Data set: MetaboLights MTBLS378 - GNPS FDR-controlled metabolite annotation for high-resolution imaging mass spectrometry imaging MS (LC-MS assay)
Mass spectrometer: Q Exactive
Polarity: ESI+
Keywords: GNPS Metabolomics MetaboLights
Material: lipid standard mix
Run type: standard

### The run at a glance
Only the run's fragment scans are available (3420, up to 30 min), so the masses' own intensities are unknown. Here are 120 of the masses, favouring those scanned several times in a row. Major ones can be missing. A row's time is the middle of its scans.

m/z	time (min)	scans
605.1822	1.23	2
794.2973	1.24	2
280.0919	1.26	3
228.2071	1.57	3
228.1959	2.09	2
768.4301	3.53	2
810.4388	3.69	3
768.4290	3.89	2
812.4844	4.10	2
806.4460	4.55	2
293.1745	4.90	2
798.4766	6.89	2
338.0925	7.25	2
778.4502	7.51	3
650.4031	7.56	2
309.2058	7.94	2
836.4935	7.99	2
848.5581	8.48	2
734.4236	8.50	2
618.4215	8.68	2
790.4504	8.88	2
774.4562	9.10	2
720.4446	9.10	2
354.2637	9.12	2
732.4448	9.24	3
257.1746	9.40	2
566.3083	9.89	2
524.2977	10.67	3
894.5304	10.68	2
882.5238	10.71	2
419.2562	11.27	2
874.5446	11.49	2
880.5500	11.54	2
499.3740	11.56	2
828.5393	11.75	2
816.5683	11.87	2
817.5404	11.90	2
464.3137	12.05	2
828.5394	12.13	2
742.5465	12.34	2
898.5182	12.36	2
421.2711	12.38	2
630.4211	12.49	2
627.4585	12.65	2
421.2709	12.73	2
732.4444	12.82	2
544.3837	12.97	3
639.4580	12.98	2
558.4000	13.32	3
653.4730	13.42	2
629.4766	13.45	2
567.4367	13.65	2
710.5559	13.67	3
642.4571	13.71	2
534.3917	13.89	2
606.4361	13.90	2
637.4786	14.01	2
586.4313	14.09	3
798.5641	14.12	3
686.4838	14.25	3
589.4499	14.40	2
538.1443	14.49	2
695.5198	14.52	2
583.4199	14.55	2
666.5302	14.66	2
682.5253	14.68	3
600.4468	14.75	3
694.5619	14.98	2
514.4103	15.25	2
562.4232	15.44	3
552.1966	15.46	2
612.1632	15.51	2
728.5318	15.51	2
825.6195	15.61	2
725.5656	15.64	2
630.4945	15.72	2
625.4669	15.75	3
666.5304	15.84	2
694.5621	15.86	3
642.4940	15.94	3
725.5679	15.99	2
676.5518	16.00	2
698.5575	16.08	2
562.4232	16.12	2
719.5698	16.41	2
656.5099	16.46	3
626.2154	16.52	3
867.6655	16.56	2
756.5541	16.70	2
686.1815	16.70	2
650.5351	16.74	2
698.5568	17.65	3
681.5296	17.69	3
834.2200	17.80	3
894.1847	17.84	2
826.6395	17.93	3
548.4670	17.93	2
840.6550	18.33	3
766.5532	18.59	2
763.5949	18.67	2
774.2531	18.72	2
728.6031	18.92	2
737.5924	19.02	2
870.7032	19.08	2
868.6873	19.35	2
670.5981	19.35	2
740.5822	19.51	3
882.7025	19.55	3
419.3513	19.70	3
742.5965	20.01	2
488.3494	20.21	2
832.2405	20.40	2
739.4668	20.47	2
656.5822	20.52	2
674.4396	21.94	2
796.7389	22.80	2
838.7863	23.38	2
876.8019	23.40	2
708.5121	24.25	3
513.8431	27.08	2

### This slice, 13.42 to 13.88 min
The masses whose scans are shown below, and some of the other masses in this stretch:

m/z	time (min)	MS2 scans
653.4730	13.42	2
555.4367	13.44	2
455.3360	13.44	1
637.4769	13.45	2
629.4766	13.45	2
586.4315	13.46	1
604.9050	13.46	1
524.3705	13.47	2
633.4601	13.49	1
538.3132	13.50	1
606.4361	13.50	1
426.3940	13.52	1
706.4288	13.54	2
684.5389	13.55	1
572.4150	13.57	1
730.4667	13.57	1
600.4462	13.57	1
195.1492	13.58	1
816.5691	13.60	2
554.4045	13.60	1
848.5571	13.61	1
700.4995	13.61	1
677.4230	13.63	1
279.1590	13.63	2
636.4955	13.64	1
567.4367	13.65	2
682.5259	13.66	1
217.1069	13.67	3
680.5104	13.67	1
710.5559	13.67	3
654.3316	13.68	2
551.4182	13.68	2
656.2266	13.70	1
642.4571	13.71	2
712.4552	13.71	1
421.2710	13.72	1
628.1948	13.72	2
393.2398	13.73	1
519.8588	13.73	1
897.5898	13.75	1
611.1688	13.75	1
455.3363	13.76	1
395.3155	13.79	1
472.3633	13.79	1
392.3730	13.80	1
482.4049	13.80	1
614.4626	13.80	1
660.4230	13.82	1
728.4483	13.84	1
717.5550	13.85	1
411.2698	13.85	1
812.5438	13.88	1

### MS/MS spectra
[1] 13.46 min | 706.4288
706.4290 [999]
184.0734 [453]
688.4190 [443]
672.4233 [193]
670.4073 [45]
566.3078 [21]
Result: Ion formula probably C35H65NO11P+.
Peaks:
  m/z 706.4290 precursor
  m/z 688.4190 C35H63NO10P+
  m/z 670.4073 C35H61NO9P+
  m/z 566.3078 C26H49NO10P+

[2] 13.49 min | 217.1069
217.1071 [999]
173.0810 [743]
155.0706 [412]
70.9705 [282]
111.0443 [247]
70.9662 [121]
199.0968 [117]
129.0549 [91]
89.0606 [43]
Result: [M+H]+ of C10H16O5; a weak lead is Lactone G (AA-DEG), O=C1CCCCC(=O)OCCOCCO1 or something close to it. Estimated probability 0.61.
Possible structures (probability):
  0.31 Lactone G (AA-DEG), O=C1CCCCC(=O)OCCOCCO1 as [M+H]+
  0.07 bis(2-hydroxyethyl) hexanedioate, O=C(CCCCC(=O)OCCO)OCCO as [M+H-H2O]+
  0.06 6-[2-(2-hydroxyethoxy)ethoxy]-6-oxohexanoic acid, O=C(O)CCCCC(=O)OCCOCCO as [M+H-H2O]+
  0.56 other
Peaks:
  m/z 217.1071 precursor
  m/z 199.0968 C10H15O4+
  m/z 173.0810 C8H13O4+
  m/z 155.0706 C8H11O3+
  m/z 129.0549 C6H9O3+
  m/z 111.0443 C6H7O2+
  m/z 89.0606 C4H9O2+

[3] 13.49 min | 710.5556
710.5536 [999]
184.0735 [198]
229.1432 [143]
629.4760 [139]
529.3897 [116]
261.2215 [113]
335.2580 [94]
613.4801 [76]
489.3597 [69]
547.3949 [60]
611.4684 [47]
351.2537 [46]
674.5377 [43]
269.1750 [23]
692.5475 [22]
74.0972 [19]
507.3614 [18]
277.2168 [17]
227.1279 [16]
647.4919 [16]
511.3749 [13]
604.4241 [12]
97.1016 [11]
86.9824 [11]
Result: Low-mass fragments fit 97.1016 C7H13+, 74.0972 C4H12N+. No formula scored well. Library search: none.

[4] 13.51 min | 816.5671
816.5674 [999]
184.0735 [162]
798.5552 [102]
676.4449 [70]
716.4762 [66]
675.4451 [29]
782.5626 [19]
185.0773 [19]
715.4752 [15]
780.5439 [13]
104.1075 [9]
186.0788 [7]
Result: Mass differences fit H2O to 798.5552. Low-mass fragments fit 104.1075 C5H14NO+. No formula scored well. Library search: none.

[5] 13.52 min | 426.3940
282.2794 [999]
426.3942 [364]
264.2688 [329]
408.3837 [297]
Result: The ion is C26H52NO3+. Estimated probability 0.91.
Peaks:
  m/z 426.3942 precursor
  m/z 408.3837 C26H50NO2+
  m/z 282.2794 C18H36NO+
  m/z 264.2688 C18H34N+

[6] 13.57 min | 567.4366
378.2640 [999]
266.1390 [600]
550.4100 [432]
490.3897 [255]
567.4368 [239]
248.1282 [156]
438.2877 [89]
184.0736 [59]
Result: Ion formula probably C32H59N2O6+. This scan alone may not settle the call. Estimated probability 0.64.
Peaks:
  m/z 567.4368 precursor
  m/z 550.4100 C32H56NO6+
  m/z 490.3897 C30H52NO4+
  m/z 378.2640 C22H36NO4+
  m/z 266.1390 C14H20NO4+
  m/z 248.1282 C14H18NO3+

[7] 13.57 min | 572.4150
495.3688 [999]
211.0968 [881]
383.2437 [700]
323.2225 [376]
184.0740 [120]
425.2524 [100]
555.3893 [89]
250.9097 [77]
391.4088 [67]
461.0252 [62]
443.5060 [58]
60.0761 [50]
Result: No formula scored well. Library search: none.

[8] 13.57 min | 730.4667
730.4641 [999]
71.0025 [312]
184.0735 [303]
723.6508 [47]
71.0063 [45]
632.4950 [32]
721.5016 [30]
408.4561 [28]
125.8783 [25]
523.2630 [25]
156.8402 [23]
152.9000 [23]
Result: Candidate ion formulas, none certain: C36H70NNaO10P+, score 0.29. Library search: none.

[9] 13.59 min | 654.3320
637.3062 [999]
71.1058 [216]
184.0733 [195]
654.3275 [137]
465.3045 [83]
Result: Ion formula probably C33H54NO8P2+. This scan alone may not settle the call. Estimated probability 0.64.
Possible structures for C33H50O8P2 [M+NH4]+ (probability):
  0.24 CC(C)(C)c1ccc(OP2(=O)OCC3(CO2)COP(=O)(Oc2ccc(C(C)(C)C)cc2C(C)(C)C)OC3)c(C(C)(C)C)c1
  0.03 CC(C)(C)c1cccc(C(C)(C)C)c1OP1(=O)OCC2(CO1)COP(=O)(Oc1c(C(C)(C)C)cccc1C(C)(C)C)OC2 (in silico)
  0.73 other
Peaks:
  m/z 654.3275 precursor
  m/z 637.3062 C33H51O8P2+

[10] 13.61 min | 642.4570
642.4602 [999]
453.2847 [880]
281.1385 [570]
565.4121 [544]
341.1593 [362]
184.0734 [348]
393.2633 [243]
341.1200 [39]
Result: Candidate ion formulas, none certain: C33H65NNaO9+, score 0.12. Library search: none.

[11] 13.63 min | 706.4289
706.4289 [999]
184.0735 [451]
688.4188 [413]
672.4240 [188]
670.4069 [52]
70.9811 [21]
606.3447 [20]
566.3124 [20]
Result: Ion formula probably C35H65NO11P+.
Peaks:
  m/z 706.4289 precursor
  m/z 688.4188 C35H63NO10P+
  m/z 670.4069 C35H61NO9P+

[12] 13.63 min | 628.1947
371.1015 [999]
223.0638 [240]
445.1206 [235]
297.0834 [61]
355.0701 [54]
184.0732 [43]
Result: Likely siloxane background ion. Estimated probability 0.95.

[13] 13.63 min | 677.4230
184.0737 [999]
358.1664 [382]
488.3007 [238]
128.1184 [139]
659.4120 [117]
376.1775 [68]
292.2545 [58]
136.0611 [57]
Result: Mass differences fit H2O to 659.4120. Low-mass fragments fit 128.1184 C6H14N3+. No formula scored well. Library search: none.

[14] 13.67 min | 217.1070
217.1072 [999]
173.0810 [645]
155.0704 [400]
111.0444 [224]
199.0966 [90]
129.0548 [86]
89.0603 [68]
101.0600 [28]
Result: [M+H]+ of C10H16O5; best candidate, uncertain: Lactone G (AA-DEG), O=C1CCCCC(=O)OCCOCCO1. Estimated probability 0.62.
Possible structures for C10H16O5 [M+H]+ (probability):
  0.62 Lactone G (AA-DEG), O=C1CCCCC(=O)OCCOCCO1
  0.38 other
Peaks:
  m/z 217.1072 precursor
  m/z 199.0966 C10H15O4+
  m/z 173.0810 C8H13O4+
  m/z 155.0704 C8H11O3+
  m/z 129.0548 C6H9O3+
  m/z 111.0444 C6H7O2+
  m/z 101.0600 C5H9O2+
  m/z 89.0603 C4H9O2+

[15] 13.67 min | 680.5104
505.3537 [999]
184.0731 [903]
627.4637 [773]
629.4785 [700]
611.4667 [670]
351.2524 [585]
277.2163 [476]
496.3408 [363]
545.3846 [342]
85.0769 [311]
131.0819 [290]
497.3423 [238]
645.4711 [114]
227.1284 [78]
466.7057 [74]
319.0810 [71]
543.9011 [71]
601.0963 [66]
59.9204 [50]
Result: Mass differences fit H2O + NH3 to 645.4711. Low-mass fragments fit 131.0819 C5H11N2O2+. No formula scored well. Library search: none.

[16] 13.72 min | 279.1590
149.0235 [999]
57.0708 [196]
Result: Ion formula probably C16H23O4+. This scan alone may not settle the call. Estimated probability 0.56.
Possible structures for C16H22O4 [M+H]+ (probability):
  0.22 Dibutyl phthalate, CCCCOC(=O)c1ccccc1C(=O)OCCCC
  0.09 Diisobutyl phthalate, CC(C)COC(=O)c1ccccc1C(=O)OCC(C)C
  0.04 MEHP, CCCCC(CC)COC(=O)c1ccccc1C(=O)O
  0.65 other
Peaks:
  m/z 149.0235 C8H5O3+
  m/z 57.0708 C4H9+

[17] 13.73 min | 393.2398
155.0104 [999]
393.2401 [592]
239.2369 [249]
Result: Ion formula probably C19H38O6P+. Estimated probability 0.86.
Possible structures for C19H37O6P [M+H]+ (probability):
  0.26 CPA(16:0/0:0), CCCCCCCCCCCCCCCC(=O)OCC1COP(=O)(O)O1
  0.74 other
Peaks:
  m/z 393.2401 precursor
  m/z 239.2369 C16H31O+
  m/z 155.0104 C3H8O5P+

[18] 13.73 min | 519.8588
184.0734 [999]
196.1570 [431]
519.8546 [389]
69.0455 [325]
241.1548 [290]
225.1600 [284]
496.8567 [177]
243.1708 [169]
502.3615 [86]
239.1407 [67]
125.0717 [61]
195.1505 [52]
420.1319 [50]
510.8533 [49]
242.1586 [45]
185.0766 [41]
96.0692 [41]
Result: Low-mass fragments fit 125.0717 C6H9N2O+, 69.0455 C3H5N2+. No formula scored well. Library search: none.

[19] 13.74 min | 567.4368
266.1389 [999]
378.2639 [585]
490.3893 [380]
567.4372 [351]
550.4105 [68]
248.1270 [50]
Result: Ion formula probably C32H59N2O6+. This scan alone may not settle the call. Estimated probability 0.51.
Peaks:
  m/z 567.4372 precursor
  m/z 550.4105 C32H56NO6+
  m/z 490.3893 C30H52NO4+
  m/z 378.2639 C22H36NO4+
  m/z 266.1389 C14H20NO4+

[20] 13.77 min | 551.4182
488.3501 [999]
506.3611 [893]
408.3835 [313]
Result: Ion formula probably C28H60N2O6P+. This scan alone may not settle the call. Estimated probability 0.65.
Peaks:
  m/z 506.3611 C26H53NO6P+
  m/z 488.3501 C26H51NO5P+
  m/z 408.3835 C26H50NO2+

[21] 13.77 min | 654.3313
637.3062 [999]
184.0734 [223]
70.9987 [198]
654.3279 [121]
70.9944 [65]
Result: Ion formula probably C33H54NO8P2+. This scan alone may not settle the call. Estimated probability 0.68.
Peaks:
  m/z 654.3279 precursor
  m/z 637.3062 C33H51O8P2+

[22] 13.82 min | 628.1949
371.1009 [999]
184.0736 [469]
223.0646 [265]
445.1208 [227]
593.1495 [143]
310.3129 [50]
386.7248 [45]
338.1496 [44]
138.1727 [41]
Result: Likely siloxane background ion. This scan alone may not settle the call. Estimated probability 0.93.

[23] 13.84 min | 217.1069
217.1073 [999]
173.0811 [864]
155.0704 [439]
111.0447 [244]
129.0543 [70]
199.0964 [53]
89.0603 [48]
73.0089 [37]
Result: [M+H]+ of C10H16O5; a weak lead is Lactone G (AA-DEG), O=C1CCCCC(=O)OCCOCCO1 or something close to it. Estimated probability 0.64.
Possible structures (probability):
  0.32 Lactone G (AA-DEG), O=C1CCCCC(=O)OCCOCCO1 as [M+H]+
  0.07 bis(2-hydroxyethyl) hexanedioate, O=C(CCCCC(=O)OCCO)OCCO as [M+H-H2O]+
  0.06 6-[2-(2-hydroxyethoxy)ethoxy]-6-oxohexanoic acid, O=C(O)CCCCC(=O)OCCOCCO as [M+H-H2O]+
  0.55 other
Peaks:
  m/z 217.1073 precursor
  m/z 199.0964 C10H15O4+
  m/z 173.0811 C8H13O4+
  m/z 155.0704 C8H11O3+
  m/z 129.0543 C6H9O3+
  m/z 111.0447 C6H7O2+
  m/z 89.0603 C4H9O2+

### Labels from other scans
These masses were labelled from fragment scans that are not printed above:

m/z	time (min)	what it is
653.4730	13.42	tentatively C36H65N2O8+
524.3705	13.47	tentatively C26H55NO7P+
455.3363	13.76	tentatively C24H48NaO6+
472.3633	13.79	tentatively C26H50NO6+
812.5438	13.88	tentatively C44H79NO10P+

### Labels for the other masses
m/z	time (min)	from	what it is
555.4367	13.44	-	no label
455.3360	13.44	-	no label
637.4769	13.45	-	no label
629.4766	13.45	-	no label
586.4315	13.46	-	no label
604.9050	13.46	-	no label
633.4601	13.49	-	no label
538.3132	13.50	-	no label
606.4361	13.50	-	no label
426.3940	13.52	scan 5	C26H52NO3+
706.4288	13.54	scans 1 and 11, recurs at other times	tentatively C35H65NO11P+ (perhaps background, or a peak's tail)
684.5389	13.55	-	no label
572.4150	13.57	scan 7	no label
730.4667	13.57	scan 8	no label
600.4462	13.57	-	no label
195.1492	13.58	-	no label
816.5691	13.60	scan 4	no label
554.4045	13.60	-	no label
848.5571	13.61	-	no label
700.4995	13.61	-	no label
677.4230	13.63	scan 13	no label
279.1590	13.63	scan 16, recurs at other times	tentatively C16H23O4+ (perhaps background, or a peak's tail)
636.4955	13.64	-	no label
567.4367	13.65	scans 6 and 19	tentatively C32H59N2O6+
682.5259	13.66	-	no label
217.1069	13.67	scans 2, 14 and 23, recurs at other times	tentatively Lactone G (AA-DEG) or an isomer, C10H16O5 [M+H]+, usually a lab contaminant (perhaps background, or a peak's tail)
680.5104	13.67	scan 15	no label
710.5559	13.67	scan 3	no label
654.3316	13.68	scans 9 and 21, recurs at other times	tentatively C33H54NO8P2+ (perhaps background, or a peak's tail)
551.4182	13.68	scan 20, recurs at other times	tentatively C28H60N2O6P+ (perhaps background, or a peak's tail)
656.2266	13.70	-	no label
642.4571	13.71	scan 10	no label
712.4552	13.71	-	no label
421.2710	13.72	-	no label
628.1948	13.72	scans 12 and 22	probably a siloxane background ion
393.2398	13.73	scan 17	tentatively C19H38O6P+
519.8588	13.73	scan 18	no label
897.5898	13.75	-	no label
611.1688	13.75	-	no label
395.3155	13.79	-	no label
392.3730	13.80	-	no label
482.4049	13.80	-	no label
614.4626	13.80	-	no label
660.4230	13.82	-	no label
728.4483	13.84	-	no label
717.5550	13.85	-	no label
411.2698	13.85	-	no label